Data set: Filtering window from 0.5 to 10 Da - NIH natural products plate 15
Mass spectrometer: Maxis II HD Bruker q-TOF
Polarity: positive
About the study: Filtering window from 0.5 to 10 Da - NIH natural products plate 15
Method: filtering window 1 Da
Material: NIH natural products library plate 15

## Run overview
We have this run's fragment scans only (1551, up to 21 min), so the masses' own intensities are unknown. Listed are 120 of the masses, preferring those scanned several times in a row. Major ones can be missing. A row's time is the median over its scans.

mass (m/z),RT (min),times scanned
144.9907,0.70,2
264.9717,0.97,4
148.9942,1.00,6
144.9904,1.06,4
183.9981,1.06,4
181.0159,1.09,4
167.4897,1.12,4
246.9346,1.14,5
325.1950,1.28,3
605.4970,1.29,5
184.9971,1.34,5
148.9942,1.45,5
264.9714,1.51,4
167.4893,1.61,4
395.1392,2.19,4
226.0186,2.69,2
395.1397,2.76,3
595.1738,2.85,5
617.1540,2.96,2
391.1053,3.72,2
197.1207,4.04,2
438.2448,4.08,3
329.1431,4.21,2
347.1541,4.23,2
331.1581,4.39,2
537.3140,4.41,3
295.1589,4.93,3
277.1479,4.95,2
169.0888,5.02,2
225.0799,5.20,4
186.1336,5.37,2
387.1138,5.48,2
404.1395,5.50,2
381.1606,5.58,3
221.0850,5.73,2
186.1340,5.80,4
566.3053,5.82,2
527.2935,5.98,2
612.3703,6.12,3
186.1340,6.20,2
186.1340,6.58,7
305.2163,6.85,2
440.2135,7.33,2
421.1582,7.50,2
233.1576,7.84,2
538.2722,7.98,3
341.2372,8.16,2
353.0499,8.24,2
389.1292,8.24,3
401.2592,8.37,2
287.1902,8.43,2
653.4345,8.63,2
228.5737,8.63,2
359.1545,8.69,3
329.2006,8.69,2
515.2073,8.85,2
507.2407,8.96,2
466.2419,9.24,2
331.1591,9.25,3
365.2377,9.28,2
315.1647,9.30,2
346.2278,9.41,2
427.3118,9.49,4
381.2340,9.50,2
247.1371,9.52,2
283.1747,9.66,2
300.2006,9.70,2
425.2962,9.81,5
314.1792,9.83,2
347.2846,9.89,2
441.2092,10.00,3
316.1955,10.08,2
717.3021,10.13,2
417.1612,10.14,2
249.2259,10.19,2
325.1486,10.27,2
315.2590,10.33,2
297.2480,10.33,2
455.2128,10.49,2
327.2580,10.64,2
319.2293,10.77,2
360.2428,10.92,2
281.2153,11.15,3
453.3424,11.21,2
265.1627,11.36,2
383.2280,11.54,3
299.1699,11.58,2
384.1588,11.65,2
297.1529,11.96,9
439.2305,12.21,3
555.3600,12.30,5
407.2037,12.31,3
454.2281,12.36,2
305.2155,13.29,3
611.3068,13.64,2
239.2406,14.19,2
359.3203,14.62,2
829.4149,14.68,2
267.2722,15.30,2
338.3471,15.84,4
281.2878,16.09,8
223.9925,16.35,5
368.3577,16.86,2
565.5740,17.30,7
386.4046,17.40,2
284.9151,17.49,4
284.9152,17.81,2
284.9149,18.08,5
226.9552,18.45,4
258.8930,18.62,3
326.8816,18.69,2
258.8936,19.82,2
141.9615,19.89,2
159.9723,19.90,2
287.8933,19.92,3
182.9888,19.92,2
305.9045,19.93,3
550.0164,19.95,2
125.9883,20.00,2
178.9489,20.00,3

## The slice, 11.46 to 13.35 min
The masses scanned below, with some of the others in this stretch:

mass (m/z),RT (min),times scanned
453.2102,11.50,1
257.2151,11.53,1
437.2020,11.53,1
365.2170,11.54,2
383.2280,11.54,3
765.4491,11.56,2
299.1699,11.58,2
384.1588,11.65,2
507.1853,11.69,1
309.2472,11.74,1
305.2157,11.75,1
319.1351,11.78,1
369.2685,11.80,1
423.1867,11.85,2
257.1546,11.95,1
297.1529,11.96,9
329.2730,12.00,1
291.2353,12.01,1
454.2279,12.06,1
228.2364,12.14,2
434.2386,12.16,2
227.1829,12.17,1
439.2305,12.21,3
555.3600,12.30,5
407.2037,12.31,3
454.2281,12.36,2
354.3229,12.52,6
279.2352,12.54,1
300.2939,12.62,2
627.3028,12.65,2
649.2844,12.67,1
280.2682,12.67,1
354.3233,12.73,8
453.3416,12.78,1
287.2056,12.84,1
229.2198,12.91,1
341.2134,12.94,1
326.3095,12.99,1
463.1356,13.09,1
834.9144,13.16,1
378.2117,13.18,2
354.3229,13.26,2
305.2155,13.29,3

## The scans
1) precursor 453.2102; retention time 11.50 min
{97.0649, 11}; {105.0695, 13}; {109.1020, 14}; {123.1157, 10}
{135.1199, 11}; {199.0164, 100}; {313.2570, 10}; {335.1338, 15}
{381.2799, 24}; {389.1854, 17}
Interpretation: Fragments with one fitting formula: 109.1020 C8H13+. Formula: undetermined. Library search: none.

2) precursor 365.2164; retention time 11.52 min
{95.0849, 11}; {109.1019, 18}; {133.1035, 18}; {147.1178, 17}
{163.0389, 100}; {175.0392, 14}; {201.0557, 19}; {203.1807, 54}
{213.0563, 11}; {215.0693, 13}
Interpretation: Tentative composition C24H29O3+.
Peaks:
  215.0693: C13H11O3+ (C11H18 lost)
  213.0563: C13H9O3+ (C11H20 lost)
  203.1807: C15H23+ (C9H6O3 lost)
  201.0557: C12H9O3+ (C12H20 lost)
  175.0392: C10H7O3+ (C14H22 lost)
  163.0389: C9H7O3+
  147.1178: C11H15+
  109.1019: C8H13+
  95.0849: C7H11+

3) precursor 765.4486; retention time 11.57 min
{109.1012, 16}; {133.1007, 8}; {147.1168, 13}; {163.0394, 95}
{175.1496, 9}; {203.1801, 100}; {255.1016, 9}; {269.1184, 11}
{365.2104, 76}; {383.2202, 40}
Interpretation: Fragments with one fitting formula: 147.1168 C11H15+, 109.1012 C8H13+. Formula: undetermined. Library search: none.

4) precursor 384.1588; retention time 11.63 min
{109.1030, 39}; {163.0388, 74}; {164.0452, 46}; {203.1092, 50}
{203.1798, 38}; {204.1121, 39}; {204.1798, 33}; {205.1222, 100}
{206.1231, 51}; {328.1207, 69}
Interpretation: Formula: undetermined. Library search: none.

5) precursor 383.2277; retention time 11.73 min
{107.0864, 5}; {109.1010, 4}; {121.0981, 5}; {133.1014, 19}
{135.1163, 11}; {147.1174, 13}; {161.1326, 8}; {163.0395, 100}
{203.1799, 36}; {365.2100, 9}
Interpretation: Likely C=C1CCC2C(C)(C)C(O)CCC2(C)C1COc1ccc2ccc(=O)oc2c1 or a close isomer (C24H30O4, [M+H]+).
Peaks:
  365.2100: C24H29O3+ (H2O lost)
  203.1799: C15H23+ (C9H8O4 lost)
  163.0395: C9H7O3+
  161.1326: C12H17+
  147.1174: C11H15+
  135.1163: C10H15+
  133.1014: C10H13+
  109.1010: C8H13+
  107.0864: C8H11+
Possible structures for C24H30O4 [M+H]+ (probability):
  30% C=C1CCC2C(C)(C)C(O)CCC2(C)C1COc1ccc2ccc(=O)oc2c1
  15% Farnesiferol B, C=C1CCC(O)C(C)(C)C1CCC(C)=CCOc1ccc2ccc(=O)oc2c1
  7% C=C1CC(C)(C)C2CC(O)CCC2(C)C1COc1ccc2ccc(=O)oc2c1
  4% CC1=CC2C(C)(C)CC(O)CC2(C)CC1COc1ccc2ccc(=O)oc2c1
  4% CC1=CCC2C(CCC(O)C2(C)C)C1(C)COc1ccc2ccc(=O)oc2c1
  40% not listed

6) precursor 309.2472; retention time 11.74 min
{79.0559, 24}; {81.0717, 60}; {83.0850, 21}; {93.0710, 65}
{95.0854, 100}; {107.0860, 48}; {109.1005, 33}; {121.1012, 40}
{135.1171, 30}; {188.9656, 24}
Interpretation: Fragments with one fitting formula: 107.0860 C8H11+, 95.0854 C7H11+, 93.0710 C7H9+, 83.0850 C6H11+. Formula: undetermined. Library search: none.

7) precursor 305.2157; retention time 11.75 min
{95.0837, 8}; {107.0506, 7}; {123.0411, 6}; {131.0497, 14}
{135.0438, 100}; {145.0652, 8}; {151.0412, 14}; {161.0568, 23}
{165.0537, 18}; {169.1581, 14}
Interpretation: Ion C19H29O3+, likely [M+H]+ of C19H28O3; structure open.
Peaks:
  169.1581: C11H21O+ (C8H8O2 lost)
  165.0537: C9H9O3+ (C10H20 lost)
  145.0652: C10H9O+ (C9H20O2 lost)
  135.0438: C8H7O2+ (C11H22O lost)
  131.0497: C9H7O+ (C10H22O2 lost)
  107.0506: C7H7O+ (C12H22O2 lost)
Possible structures for C19H28O3 [M+H]+ (probability):
  11% CCCCCCCCCCC(=O)Cc1ccc2c(c1)OCO2 (in silico)
  6% 1-(1,3-benzodioxol-5-yl)dodecan-3-one, CCCCCCCCCC(=O)CCc1ccc2c(c1)OCO2
  5% 5-(3-decyloxiran-2-yl)-1,3-benzodioxole, CCCCCCCCCCC1OC1c1ccc2c(c1)OCO2 (in silico)
  4% 2-Dodecanone, 12-(1,3-benzodioxol-5-yl)-, CC(=O)CCCCCCCCCCc1ccc2c(c1)OCO2
  74% not listed

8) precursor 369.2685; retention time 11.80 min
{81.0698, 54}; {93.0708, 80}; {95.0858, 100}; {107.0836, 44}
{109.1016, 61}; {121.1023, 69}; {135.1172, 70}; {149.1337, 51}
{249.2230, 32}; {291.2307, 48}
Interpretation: Ion C21H37O5+, likely [M+H]+ of C21H36O5; structure open.
Peaks:
  291.2307: C19H31O2+ (C2H6O3 lost)
  249.2230: C17H29O+ (C4H8O4 lost)
  149.1337: C11H17+
  135.1172: C10H15+
  121.1023: C9H13+
  109.1016: C8H13+
  95.0858: C7H11+
  93.0708: C7H9+
  81.0698: C6H9+
Possible structures for C21H36O5 [M+H]+ (probability):
  14% 1,4r-diacetoxy-2r-hydroxy-n-heptadec-16-yne, C#CCCCCCCCCCCCC(CC(O)COC(C)=O)OC(C)=O
  86% not listed

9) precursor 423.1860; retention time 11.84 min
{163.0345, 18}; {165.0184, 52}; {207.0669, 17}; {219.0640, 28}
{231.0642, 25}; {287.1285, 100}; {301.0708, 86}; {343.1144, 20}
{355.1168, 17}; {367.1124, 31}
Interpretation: Formula: undetermined. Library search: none.

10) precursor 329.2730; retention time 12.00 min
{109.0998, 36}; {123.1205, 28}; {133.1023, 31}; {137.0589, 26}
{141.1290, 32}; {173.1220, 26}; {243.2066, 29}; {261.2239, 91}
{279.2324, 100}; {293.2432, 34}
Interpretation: Formula: undetermined. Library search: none.

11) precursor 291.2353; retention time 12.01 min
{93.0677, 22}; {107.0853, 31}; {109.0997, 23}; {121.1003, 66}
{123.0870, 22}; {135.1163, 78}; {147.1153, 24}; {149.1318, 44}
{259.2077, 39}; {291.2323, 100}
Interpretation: Tentative composition C19H31O2+.
Peaks:
  291.2323: C19H31O2+ precursor
  259.2077: C18H27O+ (CH4O lost)
  149.1318: C11H17+ (C8H14O2 lost)
  135.1163: C10H15+ (C9H16O2 lost)
  121.1003: C9H13+ (C10H18O2 lost)
  107.0853: C8H11+ (C11H20O2 lost)

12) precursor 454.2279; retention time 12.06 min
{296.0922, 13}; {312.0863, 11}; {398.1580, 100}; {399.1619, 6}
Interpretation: Tentative composition C26H32NO6+.
Peaks:
  398.1580: C22H24NO6+ (C4H8 lost)
  312.0863: C17H14NO5+ (C9H18O lost)
  296.0922: C17H14NO4+ (C9H18O2 lost)

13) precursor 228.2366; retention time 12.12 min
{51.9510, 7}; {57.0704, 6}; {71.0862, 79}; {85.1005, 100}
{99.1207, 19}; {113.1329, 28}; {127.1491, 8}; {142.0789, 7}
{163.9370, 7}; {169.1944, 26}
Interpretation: Formula: undetermined. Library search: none.

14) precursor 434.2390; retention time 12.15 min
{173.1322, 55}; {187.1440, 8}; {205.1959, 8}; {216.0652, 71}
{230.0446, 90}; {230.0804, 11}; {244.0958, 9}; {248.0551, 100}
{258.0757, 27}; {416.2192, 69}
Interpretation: Ion C27H32NO4+, likely [M+H]+ of C27H31NO4; structure open.
Peaks:
  258.0757: C14H12NO4+ (C13H20 lost)
  244.0958: C14H14NO3+ (C13H18O lost)
  230.0804: C13H12NO3+
  230.0446: C12H8NO4+
  216.0652: C12H10NO3+
  205.1959: C15H25+
  173.1322: C13H17+
Possible structures for C27H31NO4 [M+H]+ (probability):
  50% Ilicicolin H, CC=CC1C(C(=O)c2c(O)ncc(-c3ccc(O)cc3)c2O)C=C(C)C2CCC(C)CC21
  8% CC1CCC2C(C=CC(C)C2(C)C=CC(=O)c2c(O)c(-c3ccc(O)cc3)c[nH]c2=O)C1
  42% not listed

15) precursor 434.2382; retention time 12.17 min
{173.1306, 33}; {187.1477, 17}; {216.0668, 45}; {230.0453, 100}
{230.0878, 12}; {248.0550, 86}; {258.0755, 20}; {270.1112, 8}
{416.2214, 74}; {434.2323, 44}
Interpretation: Ion C27H32NO4+, likely [M+H]+ of C27H31NO4; structure open.
Peaks:
  434.2323: C27H32NO4+ precursor
  416.2214: C27H30NO3+ (H2O lost)
  270.1112: C16H16NO3+ (C11H16O lost)
  258.0755: C14H12NO4+ (C13H20 lost)
  230.0453: C12H8NO4+
  216.0668: C12H10NO3+
  187.1477: C14H19+
Possible structures for C27H31NO4 [M+H]+ (probability):
  50% Ilicicolin H, CC=CC1C(C(=O)c2c(O)ncc(-c3ccc(O)cc3)c2O)C=C(C)C2CCC(C)CC21
  8% CC1CCC2C(C=CC(C)C2(C)C=CC(=O)c2c(O)c(-c3ccc(O)cc3)c[nH]c2=O)C1
  42% not listed

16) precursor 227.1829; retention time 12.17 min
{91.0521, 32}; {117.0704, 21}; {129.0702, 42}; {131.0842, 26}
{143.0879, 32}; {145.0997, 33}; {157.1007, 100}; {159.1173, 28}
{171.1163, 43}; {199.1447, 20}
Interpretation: Formula: undetermined. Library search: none.

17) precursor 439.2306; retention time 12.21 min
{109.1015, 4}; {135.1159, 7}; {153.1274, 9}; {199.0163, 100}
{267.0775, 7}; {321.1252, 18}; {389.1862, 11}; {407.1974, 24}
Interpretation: Tentative composition C24H36ClO5+. A better scan would help confirm this.
Peaks:
  407.1974: C23H32ClO4+ (CH4O lost)
  389.1862: C23H30ClO3+
  321.1252: C18H22ClO3+ (C6H14O2 lost)
  267.0775: C14H16ClO3+ (C10H20O2 lost)
  199.0163: C9H8ClO3+
  153.1274: C10H17O+
  135.1159: C10H15+
  109.1015: C8H13+
Possible structures for C24H35ClO5 [M+H]+ (probability):
  41% COC(C)(C)C(O)CCC(C)=CCCC(C)=CCc1c(O)c(Cl)c(C)c(C=O)c1O
  59% not listed

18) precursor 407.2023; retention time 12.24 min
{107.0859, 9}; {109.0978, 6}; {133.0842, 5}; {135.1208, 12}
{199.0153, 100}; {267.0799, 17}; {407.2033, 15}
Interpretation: Tentatively Ilicicolin C, CC(=CCc1c(O)c(Cl)c(C)c(C=O)c1O)CCC1(C)C(C)CCC(=O)C1C or a related isomer (C23H31ClO4, [M+H]+).
Peaks:
  407.2033: C23H32ClO4+ precursor
  267.0799: C14H16ClO3+ (C9H16O lost)
  199.0153: C9H8ClO3+
  107.0859: C8H11+
Possible structures for C23H31ClO4 [M+H]+ (probability):
  24% Ilicicolin C, CC(=CCc1c(O)c(Cl)c(C)c(C=O)c1O)CCC1(C)C(C)CCC(=O)C1C
  12% C=C1CCC(O)C(C)(C)C1CCC(C)=CCc1c(O)c(Cl)c(C)c(C=O)c1O
  4% LL-Z1272alpha epoxide, CC(=CCc1c(O)c(Cl)c(C)c(C=O)c1O)CCC=C(C)CCC1OC1(C)C
  60% not listed

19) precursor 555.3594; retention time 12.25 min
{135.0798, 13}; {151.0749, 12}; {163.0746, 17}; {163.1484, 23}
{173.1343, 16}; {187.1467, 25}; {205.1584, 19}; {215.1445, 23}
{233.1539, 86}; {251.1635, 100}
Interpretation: Fragments with one fitting formula: 163.1484 C12H19+. Formula: undetermined. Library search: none.

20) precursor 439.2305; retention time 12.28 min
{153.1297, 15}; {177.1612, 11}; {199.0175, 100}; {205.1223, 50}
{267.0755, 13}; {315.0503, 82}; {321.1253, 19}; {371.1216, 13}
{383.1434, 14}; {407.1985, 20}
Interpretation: Tentative composition C24H36ClO5+. A better scan would help confirm this.

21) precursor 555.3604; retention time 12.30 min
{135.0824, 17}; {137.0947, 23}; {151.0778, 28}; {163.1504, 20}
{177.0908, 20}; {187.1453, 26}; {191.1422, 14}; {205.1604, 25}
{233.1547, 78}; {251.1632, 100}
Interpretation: Formula: undetermined. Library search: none.

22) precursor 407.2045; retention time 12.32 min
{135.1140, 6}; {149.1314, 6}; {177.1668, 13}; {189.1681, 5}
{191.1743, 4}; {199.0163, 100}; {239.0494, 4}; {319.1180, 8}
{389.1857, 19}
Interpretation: Tentative composition C16H28N6NaO5+. This spectrum alone may not be enough to confirm it.

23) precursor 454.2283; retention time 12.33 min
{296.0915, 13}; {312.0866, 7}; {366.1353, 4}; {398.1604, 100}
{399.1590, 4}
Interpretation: Formula candidates: C26H32NO6+, score 0.17. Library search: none.

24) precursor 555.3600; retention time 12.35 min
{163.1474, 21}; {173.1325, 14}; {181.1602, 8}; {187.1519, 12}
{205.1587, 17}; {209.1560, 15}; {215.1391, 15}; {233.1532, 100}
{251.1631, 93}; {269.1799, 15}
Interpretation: Formula: undetermined. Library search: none.

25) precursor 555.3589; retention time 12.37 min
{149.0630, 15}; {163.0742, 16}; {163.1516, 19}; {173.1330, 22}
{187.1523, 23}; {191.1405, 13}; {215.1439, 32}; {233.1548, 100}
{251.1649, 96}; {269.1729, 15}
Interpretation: Fragments with one fitting formula: 173.1330 C13H17+. Formula: undetermined. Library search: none.

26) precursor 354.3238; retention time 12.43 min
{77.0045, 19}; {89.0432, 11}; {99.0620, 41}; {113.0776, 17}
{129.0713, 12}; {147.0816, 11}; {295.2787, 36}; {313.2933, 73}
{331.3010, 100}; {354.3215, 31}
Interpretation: Fragments with one fitting formula: 129.0713 C10H9+. Formula: undetermined. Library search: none.

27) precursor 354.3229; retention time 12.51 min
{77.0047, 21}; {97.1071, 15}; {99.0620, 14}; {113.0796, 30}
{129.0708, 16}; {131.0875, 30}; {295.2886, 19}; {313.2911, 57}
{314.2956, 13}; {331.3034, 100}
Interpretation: Fragments with one fitting formula: 129.0708 C10H9+. Formula: undetermined. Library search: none.

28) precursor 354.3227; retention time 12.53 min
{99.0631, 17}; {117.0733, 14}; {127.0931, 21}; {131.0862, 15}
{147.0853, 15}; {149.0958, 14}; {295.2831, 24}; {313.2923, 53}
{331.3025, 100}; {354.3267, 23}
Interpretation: Fragments with one fitting formula: 131.0862 C10H11+. Formula: undetermined. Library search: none.

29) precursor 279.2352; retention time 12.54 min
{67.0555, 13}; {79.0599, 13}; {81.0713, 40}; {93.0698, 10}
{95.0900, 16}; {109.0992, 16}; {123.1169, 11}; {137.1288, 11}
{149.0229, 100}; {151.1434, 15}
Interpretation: Tentative composition C18H31O2+. Much of the strong signal is not assigned to this ion.

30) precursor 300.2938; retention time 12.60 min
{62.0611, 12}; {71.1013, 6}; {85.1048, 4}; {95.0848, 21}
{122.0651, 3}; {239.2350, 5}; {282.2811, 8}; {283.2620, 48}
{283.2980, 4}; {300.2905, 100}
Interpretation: Tentatively Palmitoylethanolamide, CCCCCCCCCCCCCCCC(=O)NCCO or a related isomer (C18H37NO2, [M+H]+).
Peaks:
  300.2905: C18H38NO2+ precursor
  283.2620: C18H35O2+ (NH3 lost)
  282.2811: C18H36NO+ (H2O lost)
  95.0848: C7H11+
  62.0611: C2H8NO+
Possible structures for C18H37NO2 [M+H]+ (probability):
  38% Palmitoylethanolamide, CCCCCCCCCCCCCCCC(=O)NCCO
  62% not listed

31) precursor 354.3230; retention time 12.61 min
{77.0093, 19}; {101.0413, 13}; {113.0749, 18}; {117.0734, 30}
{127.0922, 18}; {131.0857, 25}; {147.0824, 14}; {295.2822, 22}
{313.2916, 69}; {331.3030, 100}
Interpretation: Fragments with one fitting formula: 131.0857 C10H11+. Formula: undetermined. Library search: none.

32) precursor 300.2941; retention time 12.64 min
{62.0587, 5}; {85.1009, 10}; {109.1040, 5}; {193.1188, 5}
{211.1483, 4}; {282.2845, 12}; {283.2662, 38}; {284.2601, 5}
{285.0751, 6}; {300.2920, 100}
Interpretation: Composition C18H38NO2+; not identified further. A better scan would help confirm this.

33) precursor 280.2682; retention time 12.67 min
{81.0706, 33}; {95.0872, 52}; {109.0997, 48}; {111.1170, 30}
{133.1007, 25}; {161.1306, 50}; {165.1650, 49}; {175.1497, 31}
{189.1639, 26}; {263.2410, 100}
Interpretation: Losses from the precursor: NH3 to 263.2410. Formula: undetermined. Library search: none.

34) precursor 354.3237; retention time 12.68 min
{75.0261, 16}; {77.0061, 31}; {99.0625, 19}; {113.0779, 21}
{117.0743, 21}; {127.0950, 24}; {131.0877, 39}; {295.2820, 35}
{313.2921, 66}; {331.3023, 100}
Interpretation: Formula: undetermined. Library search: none.

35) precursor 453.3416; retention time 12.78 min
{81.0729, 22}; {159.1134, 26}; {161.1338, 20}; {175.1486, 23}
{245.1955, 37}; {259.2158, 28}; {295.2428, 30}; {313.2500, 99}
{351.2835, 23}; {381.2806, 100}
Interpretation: Fragments with one fitting formula: 161.1338 C12H17+. Formula: undetermined. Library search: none.

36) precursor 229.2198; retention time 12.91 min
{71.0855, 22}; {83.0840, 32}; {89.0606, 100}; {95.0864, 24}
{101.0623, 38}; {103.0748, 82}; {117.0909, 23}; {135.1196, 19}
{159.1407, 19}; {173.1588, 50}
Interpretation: Formula: undetermined. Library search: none.

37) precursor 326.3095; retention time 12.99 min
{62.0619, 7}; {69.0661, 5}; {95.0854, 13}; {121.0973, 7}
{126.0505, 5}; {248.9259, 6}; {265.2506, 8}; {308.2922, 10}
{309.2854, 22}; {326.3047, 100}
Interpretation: Tentative composition C20H40NO2+. A better scan would help confirm this.

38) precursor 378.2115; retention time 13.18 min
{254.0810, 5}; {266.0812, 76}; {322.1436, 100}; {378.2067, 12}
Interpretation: Ion C24H28NO3+, likely [M+H]+ of C24H27NO3; structure open. A better scan would help confirm this.
Peaks:
  378.2067: C24H28NO3+ precursor
  322.1436: C20H20NO3+ (C4H8 lost)
  266.0812: C16H12NO3+ (C8H16 lost)
  254.0810: C15H12NO3+ (C9H16 lost)

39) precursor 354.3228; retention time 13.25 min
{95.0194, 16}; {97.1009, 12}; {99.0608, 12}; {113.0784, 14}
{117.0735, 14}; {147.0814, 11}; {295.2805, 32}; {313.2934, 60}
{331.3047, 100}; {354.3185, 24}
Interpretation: Fragments with one fitting formula: 97.1009 C7H13+. Formula: undetermined. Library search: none.

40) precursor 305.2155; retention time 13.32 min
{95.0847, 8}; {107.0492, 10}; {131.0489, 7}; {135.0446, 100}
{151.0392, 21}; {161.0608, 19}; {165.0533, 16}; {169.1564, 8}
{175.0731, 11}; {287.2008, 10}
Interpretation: Ion C19H29O3+, likely [M+H]+ of C19H28O3; structure open.
Peaks:
  287.2008: C19H27O2+ (H2O lost)
  161.0608: C10H9O2+ (C9H20O lost)
  151.0392: C8H7O3+ (C11H22 lost)
  135.0446: C8H7O2+ (C11H22O lost)
  131.0489: C9H7O+ (C10H22O2 lost)
  107.0492: C7H7O+ (C12H22O2 lost)
  95.0847: C7H11+
Possible structures for C19H28O3 [M+H]+ (probability):
  11% CCCCCCCCCCC(=O)Cc1ccc2c(c1)OCO2 (in silico)
  6% 1-(1,3-benzodioxol-5-yl)dodecan-3-one, CCCCCCCCCC(=O)CCc1ccc2c(c1)OCO2
  5% 5-(3-decyloxiran-2-yl)-1,3-benzodioxole, CCCCCCCCCCC1OC1c1ccc2c(c1)OCO2 (in silico)
  4% 2-Dodecanone, 12-(1,3-benzodioxol-5-yl)-, CC(=O)CCCCCCCCCCc1ccc2c(c1)OCO2
  74% not listed

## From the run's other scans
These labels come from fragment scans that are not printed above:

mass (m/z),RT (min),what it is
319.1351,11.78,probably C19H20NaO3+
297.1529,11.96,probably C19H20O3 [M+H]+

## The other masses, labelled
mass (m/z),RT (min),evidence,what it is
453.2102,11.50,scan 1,not assigned
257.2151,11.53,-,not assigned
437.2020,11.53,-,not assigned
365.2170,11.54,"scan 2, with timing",probably [M+H-H2O]+ of the molecule that gives 383.2280 (C24H30O4)
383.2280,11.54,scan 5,"likely C=C1CCC2C(C)(C)C(O)CCC2(C)C1COc1ccc2ccc(=O)oc2c1 or an isomer, C24H30O4 [M+H]+"
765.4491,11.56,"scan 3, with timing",probably [2M+H]+ of the molecule that gives 383.2280 (C24H30O4)
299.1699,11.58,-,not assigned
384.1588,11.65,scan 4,not assigned
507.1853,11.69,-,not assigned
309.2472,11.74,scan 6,not assigned
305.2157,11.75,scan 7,probably C19H28O3 [M+H]+
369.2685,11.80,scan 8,probably C21H36O5 [M+H]+
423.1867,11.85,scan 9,not assigned
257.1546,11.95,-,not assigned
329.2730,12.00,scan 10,not assigned
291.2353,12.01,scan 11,tentatively C19H31O2+
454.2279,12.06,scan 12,tentatively C26H32NO6+
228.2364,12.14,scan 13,not assigned
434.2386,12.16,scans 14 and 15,probably C27H31NO4 [M+H]+
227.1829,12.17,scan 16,not assigned
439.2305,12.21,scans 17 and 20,tentatively C24H36ClO5+
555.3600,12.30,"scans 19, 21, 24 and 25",not assigned
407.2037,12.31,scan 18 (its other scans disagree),"tentatively Ilicicolin C or an isomer, C23H31ClO4 [M+H]+"
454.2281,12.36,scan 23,not assigned
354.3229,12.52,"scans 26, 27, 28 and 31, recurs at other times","not assigned (perhaps background, or a peak's tail)"
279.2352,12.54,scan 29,tentatively C18H31O2+ (the spectrum may be mixed)
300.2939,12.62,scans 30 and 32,"tentatively Palmitoylethanolamide or an isomer, C18H37NO2 [M+H]+"
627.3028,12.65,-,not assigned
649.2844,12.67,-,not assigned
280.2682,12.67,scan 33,not assigned
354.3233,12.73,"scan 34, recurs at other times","not assigned (perhaps background, or a peak's tail)"
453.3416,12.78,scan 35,not assigned
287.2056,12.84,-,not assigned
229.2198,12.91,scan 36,not assigned
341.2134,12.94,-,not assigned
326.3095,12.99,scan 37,tentatively C20H40NO2+
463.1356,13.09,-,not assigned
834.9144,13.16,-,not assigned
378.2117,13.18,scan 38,probably C24H27NO3 [M+H]+
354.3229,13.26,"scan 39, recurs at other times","not assigned (perhaps background, or a peak's tail)"
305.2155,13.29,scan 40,probably C19H28O3 [M+H]+

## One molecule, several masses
- At 11.54 min, 3 masses probably come from one molecule, likely C=C1CCC2C(C)(C)C(O)CCC2(C)C1COc1ccc2ccc(=O)oc2c1 or an isomer (C24H30O4): 383.2280 [M+H]+, 365.2170 [M+H-H2O]+ and 765.4491 [2M+H]+.